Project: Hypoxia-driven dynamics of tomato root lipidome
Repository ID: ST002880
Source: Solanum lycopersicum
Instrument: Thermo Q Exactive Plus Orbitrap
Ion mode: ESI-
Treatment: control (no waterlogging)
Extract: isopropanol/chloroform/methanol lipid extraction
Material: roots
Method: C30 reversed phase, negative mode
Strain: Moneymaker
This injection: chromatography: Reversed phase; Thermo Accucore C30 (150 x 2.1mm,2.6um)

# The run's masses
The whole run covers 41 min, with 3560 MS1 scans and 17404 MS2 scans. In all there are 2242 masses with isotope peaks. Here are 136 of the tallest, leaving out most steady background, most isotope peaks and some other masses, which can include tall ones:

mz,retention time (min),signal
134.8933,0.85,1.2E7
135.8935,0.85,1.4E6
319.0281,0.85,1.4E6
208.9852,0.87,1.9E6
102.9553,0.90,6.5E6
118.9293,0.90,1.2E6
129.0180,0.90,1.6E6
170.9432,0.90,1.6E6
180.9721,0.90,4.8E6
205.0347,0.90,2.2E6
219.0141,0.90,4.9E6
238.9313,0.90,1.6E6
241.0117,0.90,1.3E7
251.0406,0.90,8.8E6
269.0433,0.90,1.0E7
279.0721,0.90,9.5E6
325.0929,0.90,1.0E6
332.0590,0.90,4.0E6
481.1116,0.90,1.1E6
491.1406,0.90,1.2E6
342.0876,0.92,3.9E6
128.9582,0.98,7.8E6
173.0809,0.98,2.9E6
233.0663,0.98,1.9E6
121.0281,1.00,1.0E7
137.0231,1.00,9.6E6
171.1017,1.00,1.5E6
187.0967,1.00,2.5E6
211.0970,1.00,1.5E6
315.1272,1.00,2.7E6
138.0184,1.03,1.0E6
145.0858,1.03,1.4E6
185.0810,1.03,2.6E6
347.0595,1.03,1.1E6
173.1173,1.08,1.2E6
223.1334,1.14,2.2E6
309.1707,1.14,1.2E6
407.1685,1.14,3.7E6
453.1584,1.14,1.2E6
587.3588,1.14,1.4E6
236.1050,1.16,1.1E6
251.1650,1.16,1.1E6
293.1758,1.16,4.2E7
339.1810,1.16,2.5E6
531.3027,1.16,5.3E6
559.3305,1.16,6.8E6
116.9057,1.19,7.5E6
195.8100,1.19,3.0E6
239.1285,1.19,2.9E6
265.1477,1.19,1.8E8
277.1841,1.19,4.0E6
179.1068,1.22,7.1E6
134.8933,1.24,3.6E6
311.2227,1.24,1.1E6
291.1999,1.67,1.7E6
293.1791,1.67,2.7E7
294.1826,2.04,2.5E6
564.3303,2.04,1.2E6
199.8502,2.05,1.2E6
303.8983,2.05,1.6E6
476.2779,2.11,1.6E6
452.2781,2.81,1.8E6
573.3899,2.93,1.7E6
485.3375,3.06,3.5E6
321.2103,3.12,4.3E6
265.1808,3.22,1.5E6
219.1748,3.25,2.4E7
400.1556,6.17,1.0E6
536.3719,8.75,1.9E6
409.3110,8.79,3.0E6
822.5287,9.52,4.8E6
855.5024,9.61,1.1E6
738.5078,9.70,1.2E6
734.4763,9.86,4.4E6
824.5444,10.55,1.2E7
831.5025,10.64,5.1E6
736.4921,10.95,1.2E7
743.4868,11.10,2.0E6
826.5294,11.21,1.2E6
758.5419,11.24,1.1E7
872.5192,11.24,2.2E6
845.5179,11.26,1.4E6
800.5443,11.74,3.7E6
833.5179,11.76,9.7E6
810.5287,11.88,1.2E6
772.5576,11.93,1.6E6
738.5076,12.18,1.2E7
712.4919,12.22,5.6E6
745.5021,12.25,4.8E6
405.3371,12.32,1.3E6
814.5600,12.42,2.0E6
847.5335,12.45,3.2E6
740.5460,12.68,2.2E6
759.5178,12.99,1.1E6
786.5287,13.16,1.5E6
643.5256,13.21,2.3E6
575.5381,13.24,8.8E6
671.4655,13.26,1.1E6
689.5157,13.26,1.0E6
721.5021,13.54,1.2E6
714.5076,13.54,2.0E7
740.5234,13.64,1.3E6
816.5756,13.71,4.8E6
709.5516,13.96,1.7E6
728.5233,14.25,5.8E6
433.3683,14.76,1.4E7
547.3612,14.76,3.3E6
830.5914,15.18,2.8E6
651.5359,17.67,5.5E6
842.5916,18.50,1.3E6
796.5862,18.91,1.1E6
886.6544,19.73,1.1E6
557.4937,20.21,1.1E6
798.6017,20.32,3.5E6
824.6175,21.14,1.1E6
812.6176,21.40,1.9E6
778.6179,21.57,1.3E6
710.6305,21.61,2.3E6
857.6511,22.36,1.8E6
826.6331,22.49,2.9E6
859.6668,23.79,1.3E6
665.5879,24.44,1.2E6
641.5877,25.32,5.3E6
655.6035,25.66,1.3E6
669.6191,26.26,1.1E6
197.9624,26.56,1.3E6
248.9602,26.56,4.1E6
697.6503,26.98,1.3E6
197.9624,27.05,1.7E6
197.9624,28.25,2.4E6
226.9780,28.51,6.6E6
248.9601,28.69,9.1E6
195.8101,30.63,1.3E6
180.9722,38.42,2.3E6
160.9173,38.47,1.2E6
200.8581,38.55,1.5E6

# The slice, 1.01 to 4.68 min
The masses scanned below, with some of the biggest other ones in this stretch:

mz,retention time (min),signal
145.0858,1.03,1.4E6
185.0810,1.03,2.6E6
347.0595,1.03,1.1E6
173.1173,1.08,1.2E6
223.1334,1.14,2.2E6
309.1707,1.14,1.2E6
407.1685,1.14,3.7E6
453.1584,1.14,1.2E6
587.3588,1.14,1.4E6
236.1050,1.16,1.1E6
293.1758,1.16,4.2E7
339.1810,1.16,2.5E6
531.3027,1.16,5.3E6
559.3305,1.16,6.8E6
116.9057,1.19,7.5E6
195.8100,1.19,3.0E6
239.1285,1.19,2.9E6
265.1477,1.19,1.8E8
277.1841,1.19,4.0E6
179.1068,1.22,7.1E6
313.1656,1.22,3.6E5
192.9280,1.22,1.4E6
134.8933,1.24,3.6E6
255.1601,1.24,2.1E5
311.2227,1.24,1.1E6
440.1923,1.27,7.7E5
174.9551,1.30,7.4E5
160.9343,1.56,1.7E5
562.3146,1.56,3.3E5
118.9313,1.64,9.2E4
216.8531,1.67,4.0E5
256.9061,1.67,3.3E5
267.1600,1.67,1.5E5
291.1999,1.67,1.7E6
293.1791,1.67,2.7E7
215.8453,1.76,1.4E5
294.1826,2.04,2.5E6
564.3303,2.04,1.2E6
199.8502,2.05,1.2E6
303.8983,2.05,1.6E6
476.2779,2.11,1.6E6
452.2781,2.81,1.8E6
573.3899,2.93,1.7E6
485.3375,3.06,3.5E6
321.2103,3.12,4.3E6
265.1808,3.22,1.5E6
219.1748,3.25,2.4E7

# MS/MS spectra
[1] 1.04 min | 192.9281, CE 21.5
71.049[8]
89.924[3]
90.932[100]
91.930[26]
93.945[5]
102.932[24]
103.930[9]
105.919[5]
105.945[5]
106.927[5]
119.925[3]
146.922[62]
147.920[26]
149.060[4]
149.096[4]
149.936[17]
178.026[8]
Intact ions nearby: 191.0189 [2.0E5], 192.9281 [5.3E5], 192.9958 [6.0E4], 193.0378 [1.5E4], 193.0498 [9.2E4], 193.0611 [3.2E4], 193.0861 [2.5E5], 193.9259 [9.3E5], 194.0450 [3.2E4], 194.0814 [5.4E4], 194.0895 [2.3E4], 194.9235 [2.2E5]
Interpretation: Likely inorganic or metal-containing ion. (p = 0.80)

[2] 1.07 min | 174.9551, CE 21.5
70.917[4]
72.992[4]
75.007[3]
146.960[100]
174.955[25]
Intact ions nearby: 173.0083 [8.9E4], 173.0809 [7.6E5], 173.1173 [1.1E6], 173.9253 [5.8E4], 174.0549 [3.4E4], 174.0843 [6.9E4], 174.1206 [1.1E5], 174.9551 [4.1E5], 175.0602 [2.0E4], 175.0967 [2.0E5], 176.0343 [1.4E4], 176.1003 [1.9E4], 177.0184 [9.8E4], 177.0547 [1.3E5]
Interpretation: Likely inorganic or metal-containing ion. This scan alone may not settle the call. (p = 0.78)

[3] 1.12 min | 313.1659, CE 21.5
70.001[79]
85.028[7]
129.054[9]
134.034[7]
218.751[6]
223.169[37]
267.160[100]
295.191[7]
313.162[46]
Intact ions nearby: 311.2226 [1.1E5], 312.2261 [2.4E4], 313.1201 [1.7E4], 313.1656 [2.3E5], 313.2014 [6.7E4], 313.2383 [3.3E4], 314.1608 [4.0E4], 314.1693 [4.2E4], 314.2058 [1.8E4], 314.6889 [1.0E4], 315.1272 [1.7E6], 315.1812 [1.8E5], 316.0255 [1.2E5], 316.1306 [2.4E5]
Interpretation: Ion formula C16H25O6-; adduct and structure open. Another ion of the same compound would help confirm this. (p = 0.97).
Annotated peaks:
- 223.169 C14H23O2-
- 267.160 C15H23O4-
- 313.162 C16H25O6- precursor

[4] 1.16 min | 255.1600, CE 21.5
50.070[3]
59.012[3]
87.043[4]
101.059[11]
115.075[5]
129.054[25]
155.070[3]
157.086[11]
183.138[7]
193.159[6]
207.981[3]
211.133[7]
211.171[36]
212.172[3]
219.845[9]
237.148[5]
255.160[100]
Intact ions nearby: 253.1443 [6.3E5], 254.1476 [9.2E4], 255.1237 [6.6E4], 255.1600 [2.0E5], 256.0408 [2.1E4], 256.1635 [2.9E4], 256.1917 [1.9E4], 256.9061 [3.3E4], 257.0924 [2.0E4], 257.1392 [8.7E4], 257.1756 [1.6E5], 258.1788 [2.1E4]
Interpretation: Tentative composition C14H23O4-. (p = 0.85).
Annotated peaks:
- 157.086 C8H13O3-
- 183.138 C11H19O2-
- 193.159 C13H21O-
- 211.133 C12H19O3-
- 211.171 C13H23O2-
- 237.148 C14H21O3-
- 255.160 C14H23O4- precursor

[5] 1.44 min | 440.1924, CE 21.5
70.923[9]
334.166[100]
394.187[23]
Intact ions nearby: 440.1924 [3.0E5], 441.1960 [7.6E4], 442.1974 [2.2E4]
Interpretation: Ion formula C21H30NO9-; adduct and structure open. (p = 1.00).
Annotated peaks:
- 334.166 C18H24NO5-
- 394.187 C20H28NO7-

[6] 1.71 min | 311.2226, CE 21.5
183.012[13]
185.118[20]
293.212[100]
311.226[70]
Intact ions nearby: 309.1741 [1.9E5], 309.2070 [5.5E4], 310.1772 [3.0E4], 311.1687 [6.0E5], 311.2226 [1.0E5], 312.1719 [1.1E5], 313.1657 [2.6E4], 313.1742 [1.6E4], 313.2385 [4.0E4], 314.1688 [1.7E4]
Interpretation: Ion formula C18H31O4-; adduct and structure open. (p = 1.00). Likely class: Fatty Acyls.
Annotated peaks:
- 185.118 C10H17O3-
- 293.212 C18H29O3-
- 311.226 C18H31O4- precursor

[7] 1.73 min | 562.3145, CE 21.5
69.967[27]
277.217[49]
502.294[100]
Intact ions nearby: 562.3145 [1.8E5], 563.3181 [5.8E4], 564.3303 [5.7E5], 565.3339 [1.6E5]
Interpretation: Fragments are those of a lysophosphatidylcholine. Mass fits LPC 18:3, C26H48NO7P, as [M+HCOO]-.
Annotated peaks:
- 277.217 C18H29O2-
- 502.294 C25H45NO7P-

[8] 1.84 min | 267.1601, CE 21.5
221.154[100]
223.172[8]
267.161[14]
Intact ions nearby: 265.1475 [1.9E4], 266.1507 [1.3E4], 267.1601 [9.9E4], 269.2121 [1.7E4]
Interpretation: Ion formula C15H23O4-; adduct and structure open. (p = 0.99).
Annotated peaks:
- 221.154 C14H21O2-
- 267.161 C15H23O4- precursor

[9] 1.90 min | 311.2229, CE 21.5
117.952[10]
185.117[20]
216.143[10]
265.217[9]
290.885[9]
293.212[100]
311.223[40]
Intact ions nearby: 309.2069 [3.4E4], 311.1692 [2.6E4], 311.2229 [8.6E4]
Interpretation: Ion formula C18H31O4-; adduct and structure open. (p = 0.99). Likely class: Fatty Acyls.
Annotated peaks:
- 265.217 C17H29O2-
- 293.212 C18H29O3-
- 311.223 C18H31O4- precursor

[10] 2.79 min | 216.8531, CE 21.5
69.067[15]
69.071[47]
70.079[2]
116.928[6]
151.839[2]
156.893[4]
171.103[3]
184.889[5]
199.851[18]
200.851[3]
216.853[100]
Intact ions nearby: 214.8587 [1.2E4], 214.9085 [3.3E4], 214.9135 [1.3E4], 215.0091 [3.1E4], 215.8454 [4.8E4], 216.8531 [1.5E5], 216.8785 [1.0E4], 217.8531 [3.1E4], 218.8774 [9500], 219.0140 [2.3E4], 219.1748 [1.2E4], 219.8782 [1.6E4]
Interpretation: Likely inorganic or metal-containing ion. This scan alone may not settle the call. (p = 0.78)

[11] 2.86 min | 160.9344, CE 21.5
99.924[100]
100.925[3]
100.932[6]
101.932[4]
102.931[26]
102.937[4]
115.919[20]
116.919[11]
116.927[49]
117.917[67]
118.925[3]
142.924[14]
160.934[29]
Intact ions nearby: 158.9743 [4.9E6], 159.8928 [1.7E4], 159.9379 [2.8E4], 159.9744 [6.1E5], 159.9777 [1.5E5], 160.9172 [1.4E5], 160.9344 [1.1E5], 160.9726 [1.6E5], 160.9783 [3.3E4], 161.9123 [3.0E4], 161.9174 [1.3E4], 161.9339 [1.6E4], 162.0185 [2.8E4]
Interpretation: Likely inorganic or metal-containing ion. (p = 0.80) The spectrum may be mixed.

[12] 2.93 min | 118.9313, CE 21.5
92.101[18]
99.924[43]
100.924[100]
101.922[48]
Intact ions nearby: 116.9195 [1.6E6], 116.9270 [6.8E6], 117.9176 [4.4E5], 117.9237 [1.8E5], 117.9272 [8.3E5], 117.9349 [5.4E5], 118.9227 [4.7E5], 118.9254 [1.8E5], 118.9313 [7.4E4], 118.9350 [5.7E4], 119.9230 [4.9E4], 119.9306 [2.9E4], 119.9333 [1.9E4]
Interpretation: Likely inorganic or metal-containing ion. (p = 0.80) The spectrum may be mixed.

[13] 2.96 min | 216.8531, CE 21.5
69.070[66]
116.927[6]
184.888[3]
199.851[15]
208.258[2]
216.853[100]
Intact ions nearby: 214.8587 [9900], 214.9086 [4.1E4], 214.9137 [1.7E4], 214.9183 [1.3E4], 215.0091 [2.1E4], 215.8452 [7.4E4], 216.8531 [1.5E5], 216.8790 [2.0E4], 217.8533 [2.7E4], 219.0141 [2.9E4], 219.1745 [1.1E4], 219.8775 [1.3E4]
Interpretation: Likely inorganic or metal-containing ion. This scan alone may not settle the call. (p = 0.78)

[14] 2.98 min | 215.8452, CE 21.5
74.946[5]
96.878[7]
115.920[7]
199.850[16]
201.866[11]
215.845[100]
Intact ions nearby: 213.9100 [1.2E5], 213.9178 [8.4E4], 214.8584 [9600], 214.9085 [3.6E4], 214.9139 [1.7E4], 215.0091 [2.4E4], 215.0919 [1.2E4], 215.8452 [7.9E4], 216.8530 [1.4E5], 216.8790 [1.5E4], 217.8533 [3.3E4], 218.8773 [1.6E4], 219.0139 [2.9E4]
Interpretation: Likely inorganic or metal-containing ion. (p = 0.65)

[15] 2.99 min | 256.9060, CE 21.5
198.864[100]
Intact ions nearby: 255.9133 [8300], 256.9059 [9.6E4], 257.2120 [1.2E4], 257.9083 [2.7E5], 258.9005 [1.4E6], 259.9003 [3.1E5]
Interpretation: Likely inorganic or metal-containing ion. This scan alone may not settle the call. (p = 0.78)

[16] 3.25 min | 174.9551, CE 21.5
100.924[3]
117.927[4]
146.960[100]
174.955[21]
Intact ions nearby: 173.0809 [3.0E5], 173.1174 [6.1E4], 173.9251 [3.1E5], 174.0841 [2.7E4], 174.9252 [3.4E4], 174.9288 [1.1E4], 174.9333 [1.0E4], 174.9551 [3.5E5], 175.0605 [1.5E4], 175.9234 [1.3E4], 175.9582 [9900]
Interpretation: Likely inorganic or metal-containing ion. (p = 0.80)

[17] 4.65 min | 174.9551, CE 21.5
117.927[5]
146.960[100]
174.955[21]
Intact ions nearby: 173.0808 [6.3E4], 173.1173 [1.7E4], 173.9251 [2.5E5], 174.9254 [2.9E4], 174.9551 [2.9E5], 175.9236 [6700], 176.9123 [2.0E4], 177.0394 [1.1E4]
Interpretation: Likely inorganic or metal-containing ion. (p = 0.80)

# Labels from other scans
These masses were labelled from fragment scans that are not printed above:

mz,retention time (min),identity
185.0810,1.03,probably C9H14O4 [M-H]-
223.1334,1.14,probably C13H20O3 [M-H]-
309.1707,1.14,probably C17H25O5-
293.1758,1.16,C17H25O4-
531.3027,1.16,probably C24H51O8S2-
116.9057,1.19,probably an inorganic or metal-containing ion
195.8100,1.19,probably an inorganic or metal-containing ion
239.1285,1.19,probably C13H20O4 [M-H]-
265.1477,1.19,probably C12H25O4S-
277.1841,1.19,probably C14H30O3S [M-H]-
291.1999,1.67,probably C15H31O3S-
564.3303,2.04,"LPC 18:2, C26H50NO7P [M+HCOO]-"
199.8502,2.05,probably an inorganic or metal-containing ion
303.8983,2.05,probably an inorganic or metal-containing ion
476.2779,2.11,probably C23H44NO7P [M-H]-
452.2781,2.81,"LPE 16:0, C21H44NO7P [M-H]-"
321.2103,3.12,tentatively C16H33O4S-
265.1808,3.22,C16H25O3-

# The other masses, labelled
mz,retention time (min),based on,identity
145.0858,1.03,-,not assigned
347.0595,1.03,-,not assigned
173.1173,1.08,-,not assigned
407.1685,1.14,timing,probably [M+CF3COO]- of the molecule that gives 293.1758 (C17H26O4)
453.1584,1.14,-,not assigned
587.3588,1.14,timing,probably [2M-H]- of the molecule that gives 293.1758 (C17H26O4)
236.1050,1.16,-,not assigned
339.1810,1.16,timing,probably [M+HCOO]- of the molecule that gives 293.1758 (C17H26O4)
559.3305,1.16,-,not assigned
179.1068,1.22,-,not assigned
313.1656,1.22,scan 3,probably C16H25O6-
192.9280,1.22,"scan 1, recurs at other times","probably an inorganic or metal-containing ion (perhaps background, or a peak's tail)"
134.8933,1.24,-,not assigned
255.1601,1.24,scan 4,tentatively C14H23O4-
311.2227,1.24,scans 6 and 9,C18H31O4-
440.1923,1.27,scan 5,C21H30NO9-
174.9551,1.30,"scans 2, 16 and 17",probably an inorganic or metal-containing ion
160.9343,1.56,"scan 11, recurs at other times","probably an inorganic or metal-containing ion (perhaps background, or a peak's tail)"
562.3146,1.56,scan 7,"LPC 18:3, C26H48NO7P [M+HCOO]-"
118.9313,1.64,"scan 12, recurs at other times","probably an inorganic or metal-containing ion (perhaps background, or a peak's tail)"
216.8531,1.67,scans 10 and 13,probably an inorganic or metal-containing ion
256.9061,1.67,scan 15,probably an inorganic or metal-containing ion
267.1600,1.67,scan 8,C15H23O4-
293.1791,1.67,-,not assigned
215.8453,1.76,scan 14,probably an inorganic or metal-containing ion
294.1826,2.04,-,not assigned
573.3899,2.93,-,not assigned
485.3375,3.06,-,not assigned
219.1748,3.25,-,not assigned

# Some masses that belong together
- At 1.16 min, 4 masses probably come from one molecule, C17H26O4: 293.1758 [M-H]-, 339.1810 [M+HCOO]-, 407.1685 [M+CF3COO]- and 587.3588 [2M-H]-.